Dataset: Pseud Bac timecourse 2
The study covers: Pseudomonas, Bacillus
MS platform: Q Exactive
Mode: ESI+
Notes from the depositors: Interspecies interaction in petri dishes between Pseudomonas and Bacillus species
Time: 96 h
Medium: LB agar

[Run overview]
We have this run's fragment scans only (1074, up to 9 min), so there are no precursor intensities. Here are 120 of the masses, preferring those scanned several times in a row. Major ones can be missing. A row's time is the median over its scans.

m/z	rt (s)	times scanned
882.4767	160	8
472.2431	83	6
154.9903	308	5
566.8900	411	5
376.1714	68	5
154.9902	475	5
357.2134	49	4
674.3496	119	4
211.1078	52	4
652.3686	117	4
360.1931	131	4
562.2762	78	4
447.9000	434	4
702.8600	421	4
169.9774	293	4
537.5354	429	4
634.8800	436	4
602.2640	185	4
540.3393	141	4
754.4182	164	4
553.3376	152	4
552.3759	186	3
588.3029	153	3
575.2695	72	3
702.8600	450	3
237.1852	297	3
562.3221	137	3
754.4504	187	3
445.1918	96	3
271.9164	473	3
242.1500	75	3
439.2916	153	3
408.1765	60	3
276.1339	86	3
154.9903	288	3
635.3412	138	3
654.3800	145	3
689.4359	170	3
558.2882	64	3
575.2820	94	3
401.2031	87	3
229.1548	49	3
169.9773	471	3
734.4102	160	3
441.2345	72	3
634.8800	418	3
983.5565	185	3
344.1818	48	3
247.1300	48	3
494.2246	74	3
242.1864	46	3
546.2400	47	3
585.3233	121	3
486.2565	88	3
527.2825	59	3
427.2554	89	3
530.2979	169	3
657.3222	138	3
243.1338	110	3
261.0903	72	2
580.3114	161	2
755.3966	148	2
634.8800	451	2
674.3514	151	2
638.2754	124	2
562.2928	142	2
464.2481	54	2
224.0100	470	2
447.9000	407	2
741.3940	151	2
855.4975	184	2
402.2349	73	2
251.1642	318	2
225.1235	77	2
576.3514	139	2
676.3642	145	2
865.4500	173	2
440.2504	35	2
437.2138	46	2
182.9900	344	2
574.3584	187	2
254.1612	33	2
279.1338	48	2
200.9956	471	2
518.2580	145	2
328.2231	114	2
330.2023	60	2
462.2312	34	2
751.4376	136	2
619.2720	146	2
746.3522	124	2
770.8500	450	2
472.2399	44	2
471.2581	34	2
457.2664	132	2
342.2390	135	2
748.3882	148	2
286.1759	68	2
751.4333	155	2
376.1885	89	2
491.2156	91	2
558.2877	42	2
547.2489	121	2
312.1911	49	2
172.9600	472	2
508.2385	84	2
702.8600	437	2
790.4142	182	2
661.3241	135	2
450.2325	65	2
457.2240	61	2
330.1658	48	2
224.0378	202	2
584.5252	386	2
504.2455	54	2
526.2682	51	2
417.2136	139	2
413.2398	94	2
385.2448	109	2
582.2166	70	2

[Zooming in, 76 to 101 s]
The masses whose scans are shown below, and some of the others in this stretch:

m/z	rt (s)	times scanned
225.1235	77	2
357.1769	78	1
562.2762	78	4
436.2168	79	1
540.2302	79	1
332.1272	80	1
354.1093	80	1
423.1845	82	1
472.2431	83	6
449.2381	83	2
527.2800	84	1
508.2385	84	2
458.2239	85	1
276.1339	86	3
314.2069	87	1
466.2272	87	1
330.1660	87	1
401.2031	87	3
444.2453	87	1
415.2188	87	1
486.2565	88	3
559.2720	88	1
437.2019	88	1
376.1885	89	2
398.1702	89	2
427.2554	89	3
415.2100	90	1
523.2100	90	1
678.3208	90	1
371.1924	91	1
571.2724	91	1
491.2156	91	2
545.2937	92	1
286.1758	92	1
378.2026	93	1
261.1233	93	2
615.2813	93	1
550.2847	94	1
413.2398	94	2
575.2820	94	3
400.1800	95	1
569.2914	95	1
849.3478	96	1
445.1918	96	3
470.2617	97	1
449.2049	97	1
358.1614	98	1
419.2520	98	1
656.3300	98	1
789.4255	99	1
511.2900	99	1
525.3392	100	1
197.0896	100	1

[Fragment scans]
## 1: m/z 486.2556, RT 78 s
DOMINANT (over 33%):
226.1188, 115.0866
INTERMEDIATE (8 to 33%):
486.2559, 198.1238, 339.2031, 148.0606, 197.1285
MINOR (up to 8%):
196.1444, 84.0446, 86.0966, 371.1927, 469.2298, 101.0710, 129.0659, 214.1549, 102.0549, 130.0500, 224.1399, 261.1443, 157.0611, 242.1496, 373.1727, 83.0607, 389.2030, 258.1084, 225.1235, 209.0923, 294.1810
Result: C21H36N5O8+; most likely C21H35N5O8 as [M+H]+. No structure assigned. Estimated probability 1.00. Class: Polypeptides.
Peaks: 486.2559 = precursor | 469.2298 = C21H33N4O8+ | 371.1927 = C16H27N4O6+ | 226.1188 = C10H16N3O3+ | 224.1399 = C11H18N3O2+ | 214.1549 = C10H20N3O2+ | 198.1238 = C9H16N3O2+ | 197.1285 = C10H17N2O2+ | 196.1444 = C10H18N3O+ | 148.0606 = C5H10NO4+ | 130.0500 = C5H8NO3+ | 129.0659 = C5H9N2O2+ | 115.0866 = C5H11N2O+ | 102.0549 = C4H8NO2+ | 101.0710 = C4H9N2O+ | 86.0966 = C5H12N+ | 84.0446 = C4H6NO+

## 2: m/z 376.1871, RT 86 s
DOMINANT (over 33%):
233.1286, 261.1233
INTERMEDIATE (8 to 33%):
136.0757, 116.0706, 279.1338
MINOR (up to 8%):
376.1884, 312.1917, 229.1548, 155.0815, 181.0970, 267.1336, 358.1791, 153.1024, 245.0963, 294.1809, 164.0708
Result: Likely Pro-Tyr-Pro, O=C(NC(Cc1ccc(O)cc1)C(=O)N1CCCC1C(=O)O)C1CCCN1 or a close isomer (C19H25N3O5, [M+H]+). Estimated probability 0.73.
Peaks: 376.1884 = precursor | 279.1338 = C14H19N2O4+ | 261.1233 = C14H17N2O3+ | 233.1286 = C13H17N2O2+ | 136.0757 = C8H10NO+ | 116.0706 = C5H10NO2+

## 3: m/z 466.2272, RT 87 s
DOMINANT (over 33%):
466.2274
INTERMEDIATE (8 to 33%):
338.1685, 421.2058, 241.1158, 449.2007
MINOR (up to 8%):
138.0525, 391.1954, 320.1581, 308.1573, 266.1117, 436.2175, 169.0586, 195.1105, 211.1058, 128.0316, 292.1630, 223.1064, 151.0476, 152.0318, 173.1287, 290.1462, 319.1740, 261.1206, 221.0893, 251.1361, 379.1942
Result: C19H33N5NaO7+; most likely C19H33N5O7 as [M+Na]+. No structure assigned. Estimated probability 0.97.
Peaks: 466.2274 = precursor | 449.2007 = C19H30N4NaO7+ | 436.2175 = C18H31N5NaO6+ | 421.2058 = C18H30N4NaO6+ | 391.1954 = C17H28N4NaO5+ | 266.1117 = C10H17N3NaO4+ | 241.1158 = C9H18N2NaO4+ | 211.1058 = C8H16N2NaO3+ | 195.1105 = C8H16N2NaO2+ | 169.0586 = C5H10N2NaO3+ | 138.0525 = C5H9NNaO2+ | 128.0316 = C3H7NNaO3+

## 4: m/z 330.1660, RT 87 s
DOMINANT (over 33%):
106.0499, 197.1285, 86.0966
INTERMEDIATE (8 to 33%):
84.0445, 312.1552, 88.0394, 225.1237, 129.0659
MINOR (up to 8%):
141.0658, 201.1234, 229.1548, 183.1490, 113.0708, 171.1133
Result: Composition C14H24N3O6+; not identified further. Estimated probability 1.00. Class: Carboxylic acids and derivatives.
Candidates, with the chance of each: Glu-Leu-Ser, CC(C)CC(NC(=O)C(N)CCC(=O)O)C(=O)NC(CO)C(=O)O as [M+H-H2O]+ 0.12 | CC(C)CC(NC(=O)C1CCC(=O)N1)C(=O)NC(CO)C(=O)O as [M+H]+ (in silico) 0.07 | Glu-Ile-Ser, CCC(C)C(NC(=O)C(N)CCC(=O)O)C(=O)NC(CO)C(=O)O as [M+H-H2O]+ 0.04 | none of these 0.77
Peaks: 312.1552 = C14H22N3O5+ | 225.1237 = C11H17N2O3+ | 197.1285 = C10H17N2O2+ | 141.0658 = C6H9N2O2+ | 129.0659 = C5H9N2O2+ | 106.0499 = C3H8NO3+ | 88.0394 = C3H6NO2+ | 86.0966 = C5H12N+ | 84.0445 = C4H6NO+

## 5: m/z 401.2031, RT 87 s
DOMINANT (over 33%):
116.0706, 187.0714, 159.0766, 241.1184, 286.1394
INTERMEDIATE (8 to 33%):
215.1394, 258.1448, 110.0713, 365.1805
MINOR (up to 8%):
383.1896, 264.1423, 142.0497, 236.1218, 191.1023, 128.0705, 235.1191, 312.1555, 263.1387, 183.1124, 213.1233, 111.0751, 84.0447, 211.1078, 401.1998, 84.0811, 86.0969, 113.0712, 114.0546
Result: C17H29N4O7+; most likely C17H28N4O7 as [M+H]+. No structure assigned. Estimated probability 0.97. Class: Carboxylic acids and derivatives.
Peaks: 401.1998 = precursor | 365.1805 = C17H25N4O5+ | 312.1555 = C14H22N3O5+ | 286.1394 = C12H20N3O5+ | 263.1387 = C14H19N2O3+ | 258.1448 = C11H20N3O4+ | 241.1184 = C11H17N2O4+ | 235.1191 = C11H15N4O2+ | 215.1394 = C10H19N2O3+ | 191.1023 = C7H15N2O4+ | 187.0714 = C7H11N2O4+ | 159.0766 = C6H11N2O3+ | 142.0497 = C6H8NO3+ | 128.0705 = C6H10NO2+ | 116.0706 = C5H10NO2+ | 110.0713 = C5H8N3+

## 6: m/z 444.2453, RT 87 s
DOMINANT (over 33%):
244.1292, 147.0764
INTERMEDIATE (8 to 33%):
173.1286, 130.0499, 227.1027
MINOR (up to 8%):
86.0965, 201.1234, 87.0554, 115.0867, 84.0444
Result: Appears at about the same time as scan 3, and together they fit one molecule, C19H33N5O7, as [M+Na]+ there and [M+H]+ here. That would make the ion C19H34N5O7+.
Candidates for C19H33N5O7 [M+H]+, with the chance of each: CCC(C)C(NC(=O)C(N)CO)C(=O)N1CCCC1C(=O)NC(CCC(N)=O)C(=O)O (in silico) 0.13 | CC(C)CC(NC(=O)C(N)CO)C(=O)N1CCCC1C(=O)NC(CCC(N)=O)C(=O)O (in silico) 0.06 | none of these 0.81
Peaks: 244.1292 = C10H18N3O4+ | 227.1027 = C10H15N2O4+ | 173.1286 = C8H17N2O2+ | 147.0764 = C5H11N2O3+ | 130.0499 = C5H8NO3+

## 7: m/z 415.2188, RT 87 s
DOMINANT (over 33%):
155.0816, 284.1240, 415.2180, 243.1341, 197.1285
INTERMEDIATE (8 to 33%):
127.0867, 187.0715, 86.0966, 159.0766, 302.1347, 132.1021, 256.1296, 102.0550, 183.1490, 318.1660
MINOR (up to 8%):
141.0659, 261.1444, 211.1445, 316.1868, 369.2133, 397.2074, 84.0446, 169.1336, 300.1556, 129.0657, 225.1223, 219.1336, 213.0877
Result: C18H31N4O7+; most likely C18H30N4O7 as [M+H]+. No structure assigned. Estimated probability 1.00. Class: Polypeptides.
Candidates for C18H30N4O7 [M+H]+, with the chance of each: CC(C)CC(NC(=O)C(CCC(=O)O)NC(=O)CNC(=O)C1CCCN1)C(=O)O (in silico) 0.06 | CCC(C)C(NC(=O)C(CCC(=O)O)NC(=O)CNC(=O)C1CCCN1)C(=O)O (in silico) 0.05 | none of these 0.89
Peaks: 415.2180 = precursor | 397.2074 = C18H29N4O6+ | 369.2133 = C17H29N4O5+ | 318.1660 = C13H24N3O6+ | 316.1868 = C14H26N3O5+ | 302.1347 = C12H20N3O6+ | 300.1556 = C13H22N3O5+ | 284.1240 = C12H18N3O5+ | 261.1444 = C11H21N2O5+ | 256.1296 = C11H18N3O4+ | 243.1341 = C11H19N2O4+ | 211.1445 = C11H19N2O2+ | 197.1285 = C10H17N2O2+ | 187.0715 = C7H11N2O4+ | 183.1490 = C10H19N2O+ | 169.1336 = C9H17N2O+ | 159.0766 = C6H11N2O3+ | 155.0816 = C7H11N2O2+ | 141.0659 = C6H9N2O2+ | 132.1021 = C6H14NO2+ | 127.0867 = C6H11N2O+ | 102.0550 = C4H8NO2+ | 86.0966 = C5H12N+ | 84.0446 = C4H6NO+

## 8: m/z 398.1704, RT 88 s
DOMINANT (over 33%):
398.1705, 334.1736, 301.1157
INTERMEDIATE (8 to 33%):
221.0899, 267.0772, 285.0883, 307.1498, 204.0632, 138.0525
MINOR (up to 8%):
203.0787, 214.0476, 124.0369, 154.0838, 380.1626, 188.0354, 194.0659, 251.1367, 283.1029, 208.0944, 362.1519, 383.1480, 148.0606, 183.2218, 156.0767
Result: Comes out with scan 2, and the two masses fit one molecule, C19H25N3O5, as [M+H]+ there and [M+Na]+ here. So this ion is probably C19H25N3NaO5+.
Candidates for C19H25N3O5 [M+Na]+, with the chance of each: Pro-Tyr-Pro, O=C(NC(Cc1ccc(O)cc1)C(=O)N1CCCC1C(=O)O)C1CCCN1 0.46 | none of these 0.54
Peaks: 398.1705 = precursor | 307.1498 = C13H22N3NaO4+• | 301.1157 = C14H18N2NaO4+ | 221.0899 = C9H14N2NaO3+ | 214.0476 = C10H9NNaO3+ | 204.0632 = C9H11NNaO3+ | 203.0787 = C9H12N2NaO2+ | 154.0838 = C6H13NNaO2+ | 138.0525 = C5H9NNaO2+ | 124.0369 = C4H7NNaO2+

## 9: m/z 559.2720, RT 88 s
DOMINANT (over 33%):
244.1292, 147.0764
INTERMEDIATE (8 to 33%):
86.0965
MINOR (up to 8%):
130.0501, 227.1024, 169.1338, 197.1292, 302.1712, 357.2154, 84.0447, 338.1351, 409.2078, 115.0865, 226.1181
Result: Composition C23H39N6O10+; not identified further. Estimated probability 0.99. Class: Polypeptides.
Peaks: 244.1292 = C10H18N3O4+ | 227.1024 = C10H15N2O4+ | 169.1338 = C9H17N2O+ | 147.0764 = C5H11N2O3+ | 130.0501 = C5H8NO3+ | 86.0965 = C5H12N+

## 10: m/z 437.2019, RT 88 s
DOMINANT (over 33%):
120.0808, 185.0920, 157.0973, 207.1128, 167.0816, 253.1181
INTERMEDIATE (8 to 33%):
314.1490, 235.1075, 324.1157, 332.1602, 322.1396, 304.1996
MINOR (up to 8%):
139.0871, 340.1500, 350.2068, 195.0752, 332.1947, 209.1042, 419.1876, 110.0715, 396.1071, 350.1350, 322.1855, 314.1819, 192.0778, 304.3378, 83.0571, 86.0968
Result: Elutes with scan 7, and together they fit one molecule, C18H30N4O7, as [M+H]+ there and [M+Na]+ here. Without that clue: C20H29N4O7+; most likely C20H28N4O7 as [M+H]+. No structure assigned. Estimated probability 0.96. Class: Polypeptides.
Candidates for C20H28N4O7 [M+H]+, with the chance of each: O=C(O)C(CO)NC(=O)C(Cc1ccccc1)NC(=O)C(CO)NC(=O)C1CCCN1 (in silico) 0.19 | none of these 0.81
Peaks: 350.2068 = C18H28N3O4+ | 340.1500 = C15H22N3O6+ | 332.1602 = C17H22N3O4+ | 322.1396 = C15H20N3O5+ | 314.1490 = C17H20N3O3+ | 253.1181 = C12H17N2O4+ | 235.1075 = C12H15N2O3+ | 207.1128 = C11H15N2O2+ | 185.0920 = C8H13N2O3+ | 167.0816 = C8H11N2O2+ | 157.0973 = C7H13N2O2+ | 139.0871 = C7H11N2O+ | 120.0808 = C8H10N+

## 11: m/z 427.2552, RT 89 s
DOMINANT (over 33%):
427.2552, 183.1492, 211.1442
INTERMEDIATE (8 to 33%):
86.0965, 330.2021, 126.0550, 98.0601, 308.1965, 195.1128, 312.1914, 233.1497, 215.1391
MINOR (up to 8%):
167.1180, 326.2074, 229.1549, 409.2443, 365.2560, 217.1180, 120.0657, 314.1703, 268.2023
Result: C20H35N4O6+; most likely C20H34N4O6 as [M+H]+. No structure assigned. Estimated probability 1.00. Class: Polypeptides.
Candidates for C20H34N4O6 [M+H]+, with the chance of each: CC(C)CC(NC(=O)C1CCCN1C(=O)C1CCCN1)C(=O)NC(C(=O)O)C(C)O (in silico) 0.10 | CCC(C)C(NC(=O)C1CCCN1C(=O)C1CCCN1)C(=O)NC(C(=O)O)C(C)O (in silico) 0.06 | none of these 0.84
Peaks: 427.2552 = precursor | 409.2443 = C20H33N4O5+ | 330.2021 = C15H28N3O5+ | 326.2074 = C16H28N3O4+ | 312.1914 = C15H26N3O4+ | 308.1965 = C16H26N3O3+ | 233.1497 = C10H21N2O4+ | 229.1549 = C11H21N2O3+ | 215.1391 = C10H19N2O3+ | 211.1442 = C11H19N2O2+ | 195.1128 = C10H15N2O2+ | 183.1492 = C10H19N2O+ | 167.1180 = C9H15N2O+ | 126.0550 = C6H8NO2+ | 98.0601 = C5H8NO+ | 86.0965 = C5H12N+

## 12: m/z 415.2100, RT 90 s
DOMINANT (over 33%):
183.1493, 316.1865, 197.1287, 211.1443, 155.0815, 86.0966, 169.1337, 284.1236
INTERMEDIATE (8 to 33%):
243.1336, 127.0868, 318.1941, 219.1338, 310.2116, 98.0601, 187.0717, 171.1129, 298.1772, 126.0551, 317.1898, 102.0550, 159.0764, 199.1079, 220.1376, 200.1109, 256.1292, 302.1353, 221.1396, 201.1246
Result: Small ions: 171.1129 C8H15N2O2+, 169.1337 C9H17N2O+, 159.0764 C6H11N2O3+, 155.0815 C7H11N2O2+, 127.0868 C6H11N2O+, 126.0551 C6H8NO2+, 102.0550 C4H8NO2+, 98.0601 C5H8NO+, 86.0966 C5H12N+.

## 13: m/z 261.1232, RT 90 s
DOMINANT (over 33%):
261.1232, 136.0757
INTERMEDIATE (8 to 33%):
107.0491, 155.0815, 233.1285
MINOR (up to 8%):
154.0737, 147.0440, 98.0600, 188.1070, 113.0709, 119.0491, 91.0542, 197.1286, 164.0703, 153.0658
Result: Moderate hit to cyclo(tyrosyl-prolyl), O=C1C(Cc2ccc(O)cc2)N=C(O)C2CCCN12; C14H16N2O3 as [M+H]+. The formula is firmer than the structure.
Peaks: 261.1232 = precursor | 233.1285 = C13H17N2O2+ | 188.1070 = C12H14NO+ | 155.0815 = C7H11N2O2+ | 147.0440 = C9H7O2+ | 136.0757 = C8H10NO+ | 119.0491 = C8H7O+ | 113.0709 = C5H9N2O+ | 107.0491 = C7H7O+ | 98.0600 = C5H8NO+

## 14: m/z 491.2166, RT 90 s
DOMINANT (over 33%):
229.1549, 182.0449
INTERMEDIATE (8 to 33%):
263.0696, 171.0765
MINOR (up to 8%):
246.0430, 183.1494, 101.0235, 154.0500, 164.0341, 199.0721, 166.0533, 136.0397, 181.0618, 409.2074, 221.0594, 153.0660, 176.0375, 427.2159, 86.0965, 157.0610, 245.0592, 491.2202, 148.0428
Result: Composition C20H35N4O8S+; not identified further. Estimated probability 1.00. Class: Polypeptides.
Peaks: 491.2202 = precursor | 246.0430 = C9H12NO5S+ | 229.1549 = C11H21N2O3+ | 183.1494 = C10H19N2O+ | 182.0449 = C8H8NO4+ | 171.0765 = C7H11N2O3+ | 101.0235 = C4H5O3+

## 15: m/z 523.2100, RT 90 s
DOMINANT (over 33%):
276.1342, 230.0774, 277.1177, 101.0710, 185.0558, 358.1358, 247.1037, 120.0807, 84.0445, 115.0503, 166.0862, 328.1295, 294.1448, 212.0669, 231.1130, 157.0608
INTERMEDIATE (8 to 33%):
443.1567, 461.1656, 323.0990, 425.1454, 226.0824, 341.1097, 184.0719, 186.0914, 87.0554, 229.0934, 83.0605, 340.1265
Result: Small ions: 157.0608 C6H9N2O3+, 120.0807 C8H10N+, 115.0503 C4H7N2O2+, 101.0710 C4H9N2O+, 87.0554 C3H7N2O+, 84.0445 C4H6NO+, 83.0605 C4H7N2+.

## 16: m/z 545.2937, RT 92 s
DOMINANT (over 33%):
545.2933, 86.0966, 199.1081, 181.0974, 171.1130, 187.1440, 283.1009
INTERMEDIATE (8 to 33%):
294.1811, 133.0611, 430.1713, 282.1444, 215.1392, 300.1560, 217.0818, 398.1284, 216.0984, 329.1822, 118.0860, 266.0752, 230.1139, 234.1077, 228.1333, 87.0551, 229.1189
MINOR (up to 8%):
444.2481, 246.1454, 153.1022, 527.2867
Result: Tentative composition C23H41N6O9+. The call may need more than this one scan. Estimated probability 0.51.
Peaks: 545.2933 = precursor | 430.1713 = C17H26N4O9+• | 300.1560 = C13H22N3O5+ | 294.1811 = C15H24N3O3+ | 282.1444 = C13H20N3O4+ | 246.1454 = C10H20N3O4+ | 234.1077 = C8H16N3O5+ | 230.1139 = C9H16N3O4+ | 217.0818 = C8H13N2O5+ | 216.0984 = C8H14N3O4+ | 215.1392 = C10H19N2O3+ | 199.1081 = C9H15N2O3+ | 187.1440 = C9H19N2O2+ | 181.0974 = C9H13N2O2+ | 171.1130 = C8H15N2O2+ | 153.1022 = C8H13N2O+ | 133.0611 = C4H9N2O3+ | 118.0860 = C5H12NO2+ | 87.0551 = C3H7N2O+ | 86.0966 = C5H12N+

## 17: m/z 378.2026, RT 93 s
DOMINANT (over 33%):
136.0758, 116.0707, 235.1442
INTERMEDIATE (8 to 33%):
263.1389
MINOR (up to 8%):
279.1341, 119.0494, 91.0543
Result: C19H28N3O5+; most likely C19H27N3O5 as [M+H]+. No structure assigned. Estimated probability 0.98. Class: Carboxylic acids and derivatives.
Candidates for C19H27N3O5 [M+H]+, with the chance of each: Val-Tyr-Pro, CC(C)C(N)C(=O)NC(Cc1ccc(O)cc1)C(=O)N1CCCC1C(=O)O 0.27 | Tyr-Val-Pro, CC(C)C(NC(=O)C(N)Cc1ccc(O)cc1)C(=O)N1CCCC1C(=O)O 0.20 | none of these 0.53
Peaks: 279.1341 = C14H19N2O4+ | 263.1389 = C14H19N2O3+ | 235.1442 = C13H19N2O2+ | 136.0758 = C8H10NO+ | 116.0707 = C5H10NO2+

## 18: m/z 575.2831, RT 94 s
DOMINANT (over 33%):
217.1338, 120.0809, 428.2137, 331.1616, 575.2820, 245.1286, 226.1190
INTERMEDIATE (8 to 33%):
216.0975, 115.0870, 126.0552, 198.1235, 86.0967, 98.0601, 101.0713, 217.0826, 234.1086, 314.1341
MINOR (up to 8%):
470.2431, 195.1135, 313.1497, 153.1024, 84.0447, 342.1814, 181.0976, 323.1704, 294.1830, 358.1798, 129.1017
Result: Likely NC(=O)CCC(NC(=O)C1CCCN1C(=O)C1CCCN1C(=O)C(N)Cc1ccccc1)C(=O)NC(CO)C(=O)O or a close isomer (C27H38N6O8, [M+H]+). Estimated probability 0.78.
Peaks: 575.2820 = precursor | 428.2137 = C18H30N5O7+ | 342.1814 = C19H24N3O3+ | 331.1616 = C13H23N4O6+ | 314.1341 = C13H20N3O6+ | 313.1497 = C13H21N4O5+ | 245.1286 = C14H17N2O2+ | 234.1086 = C8H16N3O5+ | 226.1190 = C10H16N3O3+ | 217.1338 = C13H17N2O+ | 216.0975 = C8H14N3O4+ | 198.1235 = C9H16N3O2+ | 195.1135 = C10H15N2O2+ | 181.0976 = C9H13N2O2+ | 153.1024 = C8H13N2O+ | 126.0552 = C6H8NO2+ | 120.0809 = C8H10N+ | 115.0870 = C5H11N2O+ | 101.0713 = C4H9N2O+ | 98.0601 = C5H8NO+ | 86.0967 = C5H12N+ | 84.0447 = C4H6NO+

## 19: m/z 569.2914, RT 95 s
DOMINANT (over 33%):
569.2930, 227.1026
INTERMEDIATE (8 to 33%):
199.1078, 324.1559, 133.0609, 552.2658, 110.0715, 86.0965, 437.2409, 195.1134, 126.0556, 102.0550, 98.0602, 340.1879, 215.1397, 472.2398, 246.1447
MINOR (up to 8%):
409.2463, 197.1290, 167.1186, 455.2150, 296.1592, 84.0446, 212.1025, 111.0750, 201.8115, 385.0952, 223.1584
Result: C25H41N6O9+; most likely C25H40N6O9 as [M+H]+. No structure assigned. Estimated probability 0.86. Class: Polypeptides.
Candidates for C25H40N6O9 [M+H]+, with the chance of each: CCC(C)C(NC(=O)C(CCC(=O)O)NC(=O)C1CCCN1C(=O)C1CCCN1)C(=O)NC(CC(N)=O)C(=O)O 0.20 | CC(C)CC(NC(=O)C(CCC(=O)O)NC(=O)C1CCCN1C(=O)C1CCCN1)C(=O)NC(CC(N)=O)C(=O)O (in silico) 0.04 | none of these 0.76
Peaks: 569.2930 = precursor | 552.2658 = C25H38N5O9+ | 472.2398 = C20H34N5O8+ | 455.2150 = C20H31N4O8+ | 340.1879 = C16H26N3O5+ | 324.1559 = C15H22N3O5+ | 246.1447 = C10H20N3O4+ | 227.1026 = C10H15N2O4+ | 215.1397 = C10H19N2O3+ | 199.1078 = C9H15N2O3+ | 197.1290 = C10H17N2O2+ | 195.1134 = C10H15N2O2+ | 167.1186 = C9H15N2O+ | 133.0609 = C4H9N2O3+ | 126.0556 = C6H8NO2+ | 110.0715 = C5H8N3+ | 102.0550 = C4H8NO2+ | 98.0602 = C5H8NO+ | 86.0965 = C5H12N+

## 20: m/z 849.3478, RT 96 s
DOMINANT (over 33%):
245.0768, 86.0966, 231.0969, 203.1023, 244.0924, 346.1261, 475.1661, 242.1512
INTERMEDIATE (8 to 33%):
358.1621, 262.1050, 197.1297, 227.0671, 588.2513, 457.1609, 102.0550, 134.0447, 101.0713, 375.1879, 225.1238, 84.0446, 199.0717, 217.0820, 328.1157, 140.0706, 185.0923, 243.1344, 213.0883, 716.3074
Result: C33H53N8O18+; most likely C33H52N8O18 as [M+H]+. No structure assigned. Estimated probability 0.86.
Peaks: 328.1157 = C14H14N7O3+ | 262.1050 = C10H12N7O2+ | 245.0768 = C9H13N2O6+ | 244.0924 = C9H14N3O5+ | 231.0969 = C9H15N2O5+ | 225.1238 = C11H17N2O3+ | 217.0820 = C8H13N2O5+ | 213.0883 = C10H9N6+ | 203.1023 = C8H15N2O4+ | 185.0923 = C8H13N2O3+ | 140.0706 = C7H10NO2+ | 134.0447 = C4H8NO4+ | 102.0550 = C4H8NO2+ | 101.0713 = C4H9N2O+ | 86.0966 = C5H12N+ | 84.0446 = C4H6NO+

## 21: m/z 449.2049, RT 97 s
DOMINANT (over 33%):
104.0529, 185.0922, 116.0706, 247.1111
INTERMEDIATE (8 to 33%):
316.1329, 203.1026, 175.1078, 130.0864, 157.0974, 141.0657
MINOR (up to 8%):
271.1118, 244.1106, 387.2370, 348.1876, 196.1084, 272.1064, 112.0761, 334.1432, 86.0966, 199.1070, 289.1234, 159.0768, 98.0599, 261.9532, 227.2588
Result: [M+H]+ of C18H32N4O7S; a weak lead is CSCCC(NC(=O)C(NC(=O)C(N)C(C)O)C(C)O)C(=O)N1CCCC1C(=O)O or something close to it. Estimated probability 0.55.
Peaks: 316.1329 = C13H22N3O4S+ | 271.1118 = C12H19N2O3S+ | 247.1111 = C10H19N2O3S+ | 244.1106 = C10H18N3O2S+ | 203.1026 = C8H15N2O4+ | 185.0922 = C8H13N2O3+ | 175.1078 = C7H15N2O3+ | 157.0974 = C7H13N2O2+ | 141.0657 = C6H9N2O2+ | 130.0864 = C6H12NO2+ | 116.0706 = C5H10NO2+ | 104.0529 = C4H10NS+

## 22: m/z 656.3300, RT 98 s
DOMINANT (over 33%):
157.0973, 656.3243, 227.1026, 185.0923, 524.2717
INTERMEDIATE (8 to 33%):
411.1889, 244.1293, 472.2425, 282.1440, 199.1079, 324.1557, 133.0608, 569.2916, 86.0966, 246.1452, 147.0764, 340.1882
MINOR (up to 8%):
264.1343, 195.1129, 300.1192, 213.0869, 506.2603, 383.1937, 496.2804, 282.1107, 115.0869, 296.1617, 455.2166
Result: Small ions: 157.0973 C7H13N2O2+, 147.0764 C5H11N2O3+, 86.0966 C5H12N+.

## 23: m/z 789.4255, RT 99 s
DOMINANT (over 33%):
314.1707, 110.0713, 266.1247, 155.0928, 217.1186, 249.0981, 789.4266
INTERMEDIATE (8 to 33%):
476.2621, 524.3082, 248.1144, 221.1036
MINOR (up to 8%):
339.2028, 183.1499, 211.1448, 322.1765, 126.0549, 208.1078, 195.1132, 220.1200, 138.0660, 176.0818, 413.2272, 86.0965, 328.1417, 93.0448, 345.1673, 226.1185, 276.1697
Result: Tentative composition C36H57N10O10+. Estimated probability 0.68.
Candidates for C36H56N10O10 [M+H]+, with the chance of each: CC(C)CC(NC(=O)C1CCCN1C(=O)C(CCC(N)=O)NC(=O)C(N)Cc1cnc[nH]1)C(=O)N1CCCC1C(=O)N1CCCC1C(=O)NC(C(=O)O)C(C)O (in silico) 0.08 | CCC(C)C(NC(=O)C1CCCN1C(=O)C(CCC(N)=O)NC(=O)C(N)Cc1cnc[nH]1)C(=O)N1CCCC1C(=O)N1CCCC1C(=O)NC(C(=O)O)C(C)O (in silico) 0.03 | none of these 0.89
Peaks: 789.4266 = precursor | 314.1707 = C14H24N3O5+ | 248.1144 = C11H14N5O2+ | 221.1036 = C10H13N4O2+ | 220.1200 = C10H14N5O+ | 217.1186 = C9H17N2O4+ | 211.1448 = C11H19N2O2+ | 208.1078 = C10H14N3O2+ | 195.1132 = C10H15N2O2+ | 183.1499 = C10H19N2O+ | 155.0928 = C6H11N4O+ | 138.0660 = C6H8N3O+ | 126.0549 = C6H8NO2+ | 110.0713 = C5H8N3+

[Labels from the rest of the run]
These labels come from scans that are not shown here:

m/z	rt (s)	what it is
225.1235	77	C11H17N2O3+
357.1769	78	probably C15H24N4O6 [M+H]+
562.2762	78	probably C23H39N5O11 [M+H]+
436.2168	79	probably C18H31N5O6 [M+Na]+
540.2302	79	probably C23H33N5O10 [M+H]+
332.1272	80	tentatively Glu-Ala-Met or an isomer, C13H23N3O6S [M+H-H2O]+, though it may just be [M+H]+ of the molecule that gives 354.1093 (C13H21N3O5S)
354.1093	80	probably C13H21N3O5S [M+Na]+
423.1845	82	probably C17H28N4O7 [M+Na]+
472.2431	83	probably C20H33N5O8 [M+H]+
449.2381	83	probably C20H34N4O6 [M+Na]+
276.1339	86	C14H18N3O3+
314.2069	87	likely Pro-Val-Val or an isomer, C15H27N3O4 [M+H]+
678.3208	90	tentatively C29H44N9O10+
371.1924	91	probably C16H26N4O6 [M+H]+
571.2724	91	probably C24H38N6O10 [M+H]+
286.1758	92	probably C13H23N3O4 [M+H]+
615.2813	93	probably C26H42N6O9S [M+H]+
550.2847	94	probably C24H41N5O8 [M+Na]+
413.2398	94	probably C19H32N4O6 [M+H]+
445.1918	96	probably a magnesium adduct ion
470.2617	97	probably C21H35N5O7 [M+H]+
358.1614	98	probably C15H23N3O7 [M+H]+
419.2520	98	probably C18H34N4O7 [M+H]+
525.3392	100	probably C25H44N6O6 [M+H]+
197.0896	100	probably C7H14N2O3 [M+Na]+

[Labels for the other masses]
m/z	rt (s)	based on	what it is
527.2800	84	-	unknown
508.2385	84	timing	probably [M+Na]+ of the molecule that gives 486.2565 (C21H35N5O8)
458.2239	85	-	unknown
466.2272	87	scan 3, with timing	probably [M+Na]+ of the molecule that gives 444.2453 (C19H33N5O7)
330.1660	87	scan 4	C14H24N3O6+
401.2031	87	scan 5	probably C17H28N4O7 [M+H]+
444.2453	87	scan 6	probably C19H33N5O7 [M+H]+
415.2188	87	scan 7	probably C18H30N4O7 [M+H]+
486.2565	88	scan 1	probably C21H35N5O8 [M+H]+
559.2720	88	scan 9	C23H39N6O10+
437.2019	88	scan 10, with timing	probably C20H28N4O7 [M+H]+, though it may just be [M+Na]+ of the molecule that gives 415.2188 (C18H30N4O7)
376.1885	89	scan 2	likely Pro-Tyr-Pro or an isomer, C19H25N3O5 [M+H]+
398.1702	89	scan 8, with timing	probably [M+Na]+ of the molecule that gives 376.1885 (likely Pro-Tyr-Pro or an isomer)
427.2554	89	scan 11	probably C20H34N4O6 [M+H]+
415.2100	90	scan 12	unknown
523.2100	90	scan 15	unknown
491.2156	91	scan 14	C20H35N4O8S+
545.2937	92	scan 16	tentatively C23H41N6O9+
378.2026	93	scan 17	probably C19H27N3O5 [M+H]+
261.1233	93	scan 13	tentatively cyclo(tyrosyl-prolyl) or an isomer, C14H16N2O3 [M+H]+
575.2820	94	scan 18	likely NC(=O)CCC(NC(=O)C1CCCN1C(=O)C1CCCN1C(=O)C(N)Cc1ccccc1)C(=O)NC(CO)C(=O)O or an isomer, C27H38N6O8 [M+H]+
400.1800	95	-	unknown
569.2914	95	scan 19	probably C25H40N6O9 [M+H]+
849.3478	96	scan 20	probably C33H52N8O18 [M+H]+
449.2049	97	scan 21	tentatively CSCCC(NC(=O)C(NC(=O)C(N)C(C)O)C(C)O)C(=O)N1CCCC1C(=O)O or an isomer, C18H32N4O7S [M+H]+
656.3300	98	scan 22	unknown
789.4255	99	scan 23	tentatively C36H57N10O10+
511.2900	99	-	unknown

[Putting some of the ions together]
- At 87 s, 2 masses probably come from one molecule, C19H33N5O7: 444.2453 [M+H]+ and 466.2272 [M+Na]+.
- At 88 s, 2 masses probably come from one molecule, C21H35N5O8: 486.2565 [M+H]+ and 508.2385 [M+Na]+.
- At 89 s, 2 masses probably come from one molecule, likely Pro-Tyr-Pro or an isomer (C19H25N3O5): 376.1885 [M+H]+ and 398.1702 [M+Na]+.